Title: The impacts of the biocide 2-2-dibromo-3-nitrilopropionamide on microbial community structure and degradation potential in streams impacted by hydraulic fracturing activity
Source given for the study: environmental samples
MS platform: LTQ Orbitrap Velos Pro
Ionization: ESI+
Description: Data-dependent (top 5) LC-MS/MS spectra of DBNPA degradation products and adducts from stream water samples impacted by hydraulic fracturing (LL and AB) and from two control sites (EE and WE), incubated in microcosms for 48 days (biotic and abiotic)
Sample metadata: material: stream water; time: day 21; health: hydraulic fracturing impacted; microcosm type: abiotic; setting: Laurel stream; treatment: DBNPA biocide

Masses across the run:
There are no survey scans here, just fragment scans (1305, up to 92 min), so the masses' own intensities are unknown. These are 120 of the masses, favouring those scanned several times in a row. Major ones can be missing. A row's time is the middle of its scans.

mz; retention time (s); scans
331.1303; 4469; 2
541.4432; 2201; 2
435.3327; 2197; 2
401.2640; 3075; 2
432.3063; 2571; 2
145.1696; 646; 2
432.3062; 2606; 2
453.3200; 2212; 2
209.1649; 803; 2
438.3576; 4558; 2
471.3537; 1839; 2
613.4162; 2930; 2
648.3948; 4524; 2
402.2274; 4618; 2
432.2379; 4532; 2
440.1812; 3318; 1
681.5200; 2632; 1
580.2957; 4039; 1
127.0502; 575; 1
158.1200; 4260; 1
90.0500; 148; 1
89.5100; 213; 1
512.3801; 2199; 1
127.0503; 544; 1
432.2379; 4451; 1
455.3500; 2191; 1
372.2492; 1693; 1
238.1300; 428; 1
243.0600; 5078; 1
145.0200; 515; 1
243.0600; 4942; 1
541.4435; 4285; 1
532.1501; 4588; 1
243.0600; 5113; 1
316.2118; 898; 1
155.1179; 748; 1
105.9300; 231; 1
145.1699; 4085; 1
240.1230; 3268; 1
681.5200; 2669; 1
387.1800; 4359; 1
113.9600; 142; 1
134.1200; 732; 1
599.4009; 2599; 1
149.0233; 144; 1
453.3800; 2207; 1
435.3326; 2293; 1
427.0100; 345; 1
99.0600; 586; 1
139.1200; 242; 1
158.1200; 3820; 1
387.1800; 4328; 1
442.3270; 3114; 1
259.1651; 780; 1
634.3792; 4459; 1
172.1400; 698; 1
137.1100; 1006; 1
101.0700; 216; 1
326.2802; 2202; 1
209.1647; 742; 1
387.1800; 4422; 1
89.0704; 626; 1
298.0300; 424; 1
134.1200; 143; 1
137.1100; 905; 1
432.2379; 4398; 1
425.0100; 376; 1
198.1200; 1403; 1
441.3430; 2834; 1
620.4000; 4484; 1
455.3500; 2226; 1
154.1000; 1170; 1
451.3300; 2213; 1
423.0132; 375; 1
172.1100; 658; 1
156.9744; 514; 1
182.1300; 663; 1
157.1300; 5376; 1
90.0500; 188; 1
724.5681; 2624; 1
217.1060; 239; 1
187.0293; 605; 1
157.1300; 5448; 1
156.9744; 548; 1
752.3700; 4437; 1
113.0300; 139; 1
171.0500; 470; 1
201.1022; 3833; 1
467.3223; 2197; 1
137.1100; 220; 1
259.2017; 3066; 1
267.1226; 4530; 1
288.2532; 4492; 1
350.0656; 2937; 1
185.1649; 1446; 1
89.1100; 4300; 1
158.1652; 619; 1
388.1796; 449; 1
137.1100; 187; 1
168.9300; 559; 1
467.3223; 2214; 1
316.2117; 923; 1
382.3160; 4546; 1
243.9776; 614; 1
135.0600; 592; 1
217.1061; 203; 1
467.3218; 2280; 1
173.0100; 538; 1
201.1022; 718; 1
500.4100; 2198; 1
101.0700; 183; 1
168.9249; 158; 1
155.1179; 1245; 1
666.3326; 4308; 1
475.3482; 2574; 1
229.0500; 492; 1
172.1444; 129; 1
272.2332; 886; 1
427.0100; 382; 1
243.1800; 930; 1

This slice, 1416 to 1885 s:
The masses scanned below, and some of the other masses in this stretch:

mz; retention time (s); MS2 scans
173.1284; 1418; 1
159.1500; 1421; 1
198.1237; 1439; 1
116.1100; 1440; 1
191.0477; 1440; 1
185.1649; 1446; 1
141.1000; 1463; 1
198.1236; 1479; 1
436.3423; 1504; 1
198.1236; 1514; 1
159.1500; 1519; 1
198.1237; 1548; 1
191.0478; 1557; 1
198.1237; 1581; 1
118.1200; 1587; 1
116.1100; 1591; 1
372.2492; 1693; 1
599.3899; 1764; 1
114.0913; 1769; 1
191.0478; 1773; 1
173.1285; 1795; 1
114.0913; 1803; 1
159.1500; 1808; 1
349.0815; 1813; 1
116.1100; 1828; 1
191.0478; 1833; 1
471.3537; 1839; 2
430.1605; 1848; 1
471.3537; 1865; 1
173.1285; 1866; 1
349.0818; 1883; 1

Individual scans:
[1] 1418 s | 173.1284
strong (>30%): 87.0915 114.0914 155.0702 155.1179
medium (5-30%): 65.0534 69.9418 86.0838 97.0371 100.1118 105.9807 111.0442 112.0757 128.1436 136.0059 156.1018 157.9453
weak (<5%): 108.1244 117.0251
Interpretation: Likely formula C8H16N2O2 ([M+H]+, ion C8H17N2O2+).
Assigned peaks: m/z 156.1018 C8H14NO2+ loss of NH3; m/z 155.1179 C8H15N2O+ loss of H2O; m/z 114.0914 C6H12NO+ loss of C2H5NO; m/z 112.0757 C6H10NO+ loss of C2H7NO; m/z 100.1118 C6H14N+ loss of C2H3NO2; m/z 87.0915 C4H11N2+ loss of C4H6O2

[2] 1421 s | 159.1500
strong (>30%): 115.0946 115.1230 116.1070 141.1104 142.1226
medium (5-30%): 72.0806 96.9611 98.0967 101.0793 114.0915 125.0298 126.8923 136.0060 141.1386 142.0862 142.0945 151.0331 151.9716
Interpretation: Best ion formula, uncertain: C8H19N2O+. This spectrum alone may not be enough to confirm it.
Assigned peaks: m/z 142.1226 C8H16NO+ loss of NH3; m/z 141.1386 C8H17N2+ loss of H2O; m/z 116.1070 C6H14NO+ loss of C2H5N; m/z 115.1230 C6H15N2+ loss of C2H4O; m/z 114.0915 C6H12NO+ loss of C2H7N; m/z 98.0967 C6H12N+ loss of C2H7NO; m/z 72.0806 C4H10N+ loss of C4H9NO

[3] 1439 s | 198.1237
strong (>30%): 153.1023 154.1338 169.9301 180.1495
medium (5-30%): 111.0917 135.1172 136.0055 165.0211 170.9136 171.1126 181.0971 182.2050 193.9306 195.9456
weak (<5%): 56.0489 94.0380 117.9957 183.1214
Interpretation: Ion formula C9H16N3O2+; adduct and structure open. Some main peaks are unassigned, so the spectrum may be mixed.

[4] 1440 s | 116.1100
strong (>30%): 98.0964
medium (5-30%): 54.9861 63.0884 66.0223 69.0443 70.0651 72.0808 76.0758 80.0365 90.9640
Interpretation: Not annotated.

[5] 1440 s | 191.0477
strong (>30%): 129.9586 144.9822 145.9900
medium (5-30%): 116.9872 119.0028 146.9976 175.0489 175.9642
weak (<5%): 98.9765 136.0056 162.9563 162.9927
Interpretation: Likely metal adduct ion.

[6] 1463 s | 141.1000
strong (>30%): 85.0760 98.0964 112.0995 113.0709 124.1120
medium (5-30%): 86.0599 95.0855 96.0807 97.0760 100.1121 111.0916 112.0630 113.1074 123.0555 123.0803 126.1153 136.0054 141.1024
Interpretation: Low-mass fragments fit 97.0760 C5H9N2+, 85.0760 C4H9N2+.

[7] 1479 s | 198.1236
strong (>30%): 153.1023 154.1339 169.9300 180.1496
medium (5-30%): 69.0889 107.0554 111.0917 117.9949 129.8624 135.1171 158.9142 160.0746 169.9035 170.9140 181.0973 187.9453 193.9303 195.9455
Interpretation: Ion formula C9H16N3O2+; adduct and structure open. Some main peaks are unassigned, so the spectrum may be mixed.

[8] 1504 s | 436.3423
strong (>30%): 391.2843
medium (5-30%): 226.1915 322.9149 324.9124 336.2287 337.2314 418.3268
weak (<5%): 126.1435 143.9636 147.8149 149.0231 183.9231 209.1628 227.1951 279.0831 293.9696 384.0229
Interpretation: Precursor loses C2H7N to 391.2843. Formula candidates: C26H46NO4+, score 0.26.

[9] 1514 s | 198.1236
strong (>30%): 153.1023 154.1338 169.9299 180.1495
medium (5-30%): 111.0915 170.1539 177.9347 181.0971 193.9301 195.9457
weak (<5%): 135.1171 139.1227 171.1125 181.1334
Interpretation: Ion formula C9H16N3O2+; adduct and structure open. Some main peaks are unassigned, so the spectrum may be mixed.

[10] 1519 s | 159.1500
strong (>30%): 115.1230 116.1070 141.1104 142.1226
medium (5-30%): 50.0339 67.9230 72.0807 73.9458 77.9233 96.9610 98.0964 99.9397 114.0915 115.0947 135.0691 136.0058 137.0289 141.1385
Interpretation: Best ion formula, uncertain: C8H19N2O+. This spectrum alone may not be enough to confirm it.
Assigned peaks: m/z 142.1226 C8H16NO+ loss of NH3; m/z 141.1385 C8H17N2+ loss of H2O; m/z 116.1070 C6H14NO+ loss of C2H5N; m/z 115.1230 C6H15N2+ loss of C2H4O; m/z 114.0915 C6H12NO+ loss of C2H7N; m/z 98.0964 C6H12N+ loss of C2H7NO; m/z 72.0807 C4H10N+ loss of C4H9NO

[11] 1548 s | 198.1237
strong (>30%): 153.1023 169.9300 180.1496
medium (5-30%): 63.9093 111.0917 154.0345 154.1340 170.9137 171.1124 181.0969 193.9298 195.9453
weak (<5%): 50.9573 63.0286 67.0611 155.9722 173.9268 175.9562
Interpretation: Ion formula C9H16N3O2+; adduct and structure open. Some main peaks are unassigned, so the spectrum may be mixed.

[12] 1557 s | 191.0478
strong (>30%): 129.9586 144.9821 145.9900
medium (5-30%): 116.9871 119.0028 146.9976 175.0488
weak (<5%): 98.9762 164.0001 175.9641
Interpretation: Likely metal adduct ion.

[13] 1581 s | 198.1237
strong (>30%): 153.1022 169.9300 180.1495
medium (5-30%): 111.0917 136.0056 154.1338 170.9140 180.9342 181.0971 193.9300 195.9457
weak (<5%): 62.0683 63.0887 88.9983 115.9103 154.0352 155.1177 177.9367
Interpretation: Ion formula C9H16N3O2+; adduct and structure open. Some main peaks are unassigned, so the spectrum may be mixed.

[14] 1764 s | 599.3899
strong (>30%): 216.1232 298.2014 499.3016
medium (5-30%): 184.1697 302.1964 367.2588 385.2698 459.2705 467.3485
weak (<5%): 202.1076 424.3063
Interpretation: Precursor loses C5H8O4 to 467.3485. Formula candidates: C31H55N2O9+, score 0.14.

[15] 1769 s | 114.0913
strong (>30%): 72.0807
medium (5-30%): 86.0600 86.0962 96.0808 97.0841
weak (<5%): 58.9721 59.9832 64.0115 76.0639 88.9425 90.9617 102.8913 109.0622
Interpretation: Best ion formula, uncertain: C6H12NO+. Another ion of the same compound would help confirm this.
Assigned peaks: m/z 96.0808 C6H10N+ loss of H2O; m/z 86.0962 C5H12N+ loss of CO; m/z 86.0600 C4H8NO+ loss of C2H4; m/z 72.0807 C4H10N+ loss of C2H2O

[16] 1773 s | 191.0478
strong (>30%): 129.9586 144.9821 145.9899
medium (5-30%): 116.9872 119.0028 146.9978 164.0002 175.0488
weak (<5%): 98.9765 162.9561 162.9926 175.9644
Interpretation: Likely metal adduct ion.

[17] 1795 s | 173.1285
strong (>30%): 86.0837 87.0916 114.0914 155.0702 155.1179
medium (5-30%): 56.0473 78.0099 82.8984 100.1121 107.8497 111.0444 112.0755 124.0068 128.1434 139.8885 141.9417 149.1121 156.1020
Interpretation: Likely formula C8H16N2O2 ([M+H]+, ion C8H17N2O2+).
Assigned peaks: m/z 156.1020 C8H14NO2+ loss of NH3; m/z 155.1179 C8H15N2O+ loss of H2O; m/z 114.0914 C6H12NO+ loss of C2H5NO; m/z 112.0755 C6H10NO+ loss of C2H7NO; m/z 100.1121 C6H14N+ loss of C2H3NO2; m/z 87.0916 C4H11N2+ loss of C4H6O2

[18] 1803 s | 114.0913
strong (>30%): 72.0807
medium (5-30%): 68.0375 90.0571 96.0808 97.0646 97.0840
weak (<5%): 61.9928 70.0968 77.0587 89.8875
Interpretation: Best ion formula, uncertain: C6H12NO+. Possibly formed in the source.
Assigned peaks: m/z 97.0646 C6H9O+ loss of NH3; m/z 96.0808 C6H10N+ loss of H2O; m/z 72.0807 C4H10N+ loss of C2H2O

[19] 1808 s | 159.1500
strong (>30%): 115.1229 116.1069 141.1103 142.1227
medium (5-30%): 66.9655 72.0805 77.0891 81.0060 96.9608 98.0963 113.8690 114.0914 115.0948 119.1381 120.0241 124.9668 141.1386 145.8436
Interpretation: Best ion formula, uncertain: C8H19N2O+. This spectrum alone may not be enough to confirm it.
Assigned peaks: m/z 142.1227 C8H16NO+ loss of NH3; m/z 141.1386 C8H17N2+ loss of H2O; m/z 116.1069 C6H14NO+ loss of C2H5N; m/z 115.1229 C6H15N2+ loss of C2H4O; m/z 114.0914 C6H12NO+ loss of C2H7N; m/z 98.0963 C6H12N+ loss of C2H7NO; m/z 72.0805 C4H10N+ loss of C4H9NO

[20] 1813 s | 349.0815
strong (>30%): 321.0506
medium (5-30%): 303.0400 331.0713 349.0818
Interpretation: Precursor loses H2O to 331.0713, C2H4 to 321.0506, C2H6O to 303.0400. Formula candidates: C19H13N2O5+, score 0.72; C17H18O6P+, score 0.13; C11H17N4O7S+, score 0.09. Top candidate: [M+H]+ of C19H12N2O5. Assuming C19H13N2O5+: fragment formulas: 331.0713 C19H11N2O4+, 321.0506 C17H9N2O5+.

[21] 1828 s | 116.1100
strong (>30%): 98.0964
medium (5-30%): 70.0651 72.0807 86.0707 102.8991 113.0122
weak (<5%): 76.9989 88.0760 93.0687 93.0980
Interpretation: Unassigned.

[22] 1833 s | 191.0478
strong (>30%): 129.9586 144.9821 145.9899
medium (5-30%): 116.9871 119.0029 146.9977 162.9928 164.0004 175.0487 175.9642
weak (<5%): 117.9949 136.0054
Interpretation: Likely metal adduct ion.

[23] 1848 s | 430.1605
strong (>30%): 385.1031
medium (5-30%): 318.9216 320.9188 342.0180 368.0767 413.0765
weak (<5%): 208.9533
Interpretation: Precursor loses C2H7N to 385.1031. Formula candidates: C21H24N3O7+, score 0.10.

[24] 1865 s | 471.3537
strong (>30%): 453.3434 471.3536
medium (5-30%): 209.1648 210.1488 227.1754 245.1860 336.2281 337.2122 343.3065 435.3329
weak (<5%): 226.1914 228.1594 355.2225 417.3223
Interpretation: [M+H]+ of C24H46N4O5, probably NCCCCCCNC(=O)CCCCC(=O)NCCCCCCNC(=O)CCCCC(=O)O. Likely class: Fatty Acyls.
Assigned peaks: m/z 471.3536 C24H47N4O5+ (precursor); m/z 453.3434 C24H45N4O4+ loss of H2O; m/z 435.3329 C24H43N4O3+ loss of 2 H2O; m/z 355.2225 C18H31N2O5+; m/z 343.3065 C18H39N4O2+; m/z 336.2281 C20H32O4+•; m/z 245.1860 C12H25N2O3+; m/z 228.1594 C12H22NO3+; m/z 227.1754 C12H23N2O2+; m/z 226.1914 C12H24N3O+; m/z 210.1488 C12H20NO2+; m/z 209.1648 C12H21N2O+
Possible structures for C24H46N4O5 [M+H]+ (probability): NCCCCCCNC(=O)CCCCC(=O)NCCCCCCNC(=O)CCCCC(=O)O 0.75; something else 0.25

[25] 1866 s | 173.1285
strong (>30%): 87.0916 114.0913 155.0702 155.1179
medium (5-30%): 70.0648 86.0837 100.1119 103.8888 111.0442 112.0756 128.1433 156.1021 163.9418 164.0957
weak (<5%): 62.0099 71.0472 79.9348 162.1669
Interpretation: Likely formula C8H16N2O2 ([M+H]+, ion C8H17N2O2+).
Assigned peaks: m/z 156.1021 C8H14NO2+ loss of NH3; m/z 155.1179 C8H15N2O+ loss of H2O; m/z 114.0913 C6H12NO+ loss of C2H5NO; m/z 112.0756 C6H10NO+ loss of C2H7NO; m/z 100.1119 C6H14N+ loss of C2H3NO2; m/z 87.0916 C4H11N2+ loss of C4H6O2; m/z 70.0648 C4H8N+

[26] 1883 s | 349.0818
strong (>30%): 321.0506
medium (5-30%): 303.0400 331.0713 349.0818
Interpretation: Precursor loses H2O to 331.0713, C2H4 to 321.0506, C2H6O to 303.0400. Formula candidates: C19H13N2O5+, score 0.67; C17H18O6P+, score 0.19. Top candidate: [M+H]+ of C19H12N2O5. Assuming C19H13N2O5+: assigned ions: 331.0713 C19H11N2O4+, 321.0506 C17H9N2O5+.

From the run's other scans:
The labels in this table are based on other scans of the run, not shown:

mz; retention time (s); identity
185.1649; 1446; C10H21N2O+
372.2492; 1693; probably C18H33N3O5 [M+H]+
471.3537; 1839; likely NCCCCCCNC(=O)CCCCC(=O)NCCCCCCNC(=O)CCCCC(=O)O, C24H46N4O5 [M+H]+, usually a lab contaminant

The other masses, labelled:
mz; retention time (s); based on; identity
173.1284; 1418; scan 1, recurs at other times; probably C8H16N2O2 [M+H]+ (perhaps background, or a peak's tail)
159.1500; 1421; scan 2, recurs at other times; tentatively C8H19N2O+ (perhaps background, or a peak's tail)
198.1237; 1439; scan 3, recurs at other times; probably C9H16N3O2+ (the spectrum may be mixed) (perhaps background, or a peak's tail)
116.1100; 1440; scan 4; unknown
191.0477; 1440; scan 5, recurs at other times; probably a metal adduct ion (perhaps background, or a peak's tail)
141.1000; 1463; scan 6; unknown
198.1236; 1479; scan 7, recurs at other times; probably C9H16N3O2+ (the spectrum may be mixed) (perhaps background, or a peak's tail)
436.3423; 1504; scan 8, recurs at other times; unknown (perhaps background, or a peak's tail)
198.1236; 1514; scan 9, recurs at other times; probably C9H16N3O2+ (the spectrum may be mixed) (perhaps background, or a peak's tail)
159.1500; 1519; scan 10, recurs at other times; tentatively C8H19N2O+ (perhaps background, or a peak's tail)
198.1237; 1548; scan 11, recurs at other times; probably C9H16N3O2+ (the spectrum may be mixed) (perhaps background, or a peak's tail)
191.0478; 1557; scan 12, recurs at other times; probably a metal adduct ion (perhaps background, or a peak's tail)
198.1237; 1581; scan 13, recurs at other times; probably C9H16N3O2+ (the spectrum may be mixed) (perhaps background, or a peak's tail)
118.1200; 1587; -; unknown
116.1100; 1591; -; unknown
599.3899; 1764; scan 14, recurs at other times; unknown (perhaps background, or a peak's tail)
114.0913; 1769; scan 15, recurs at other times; tentatively C6H12NO+ (perhaps background, or a peak's tail)
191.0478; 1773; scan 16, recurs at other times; probably a metal adduct ion (perhaps background, or a peak's tail)
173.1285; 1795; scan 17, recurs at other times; probably C8H16N2O2 [M+H]+ (perhaps background, or a peak's tail)
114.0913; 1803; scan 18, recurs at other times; tentatively C6H12NO+ (perhaps background, or a peak's tail)
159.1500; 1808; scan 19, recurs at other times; tentatively C8H19N2O+ (perhaps background, or a peak's tail)
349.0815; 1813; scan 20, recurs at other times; unknown (perhaps background, or a peak's tail)
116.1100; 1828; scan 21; unknown
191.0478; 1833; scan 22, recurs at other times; probably a metal adduct ion (perhaps background, or a peak's tail)
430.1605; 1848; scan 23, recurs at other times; unknown (perhaps background, or a peak's tail)
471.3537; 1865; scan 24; likely NCCCCCCNC(=O)CCCCC(=O)NCCCCCCNC(=O)CCCCC(=O)O, C24H46N4O5 [M+H]+, usually a lab contaminant
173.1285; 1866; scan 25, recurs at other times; probably C8H16N2O2 [M+H]+ (perhaps background, or a peak's tail)
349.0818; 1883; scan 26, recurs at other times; unknown (perhaps background, or a peak's tail)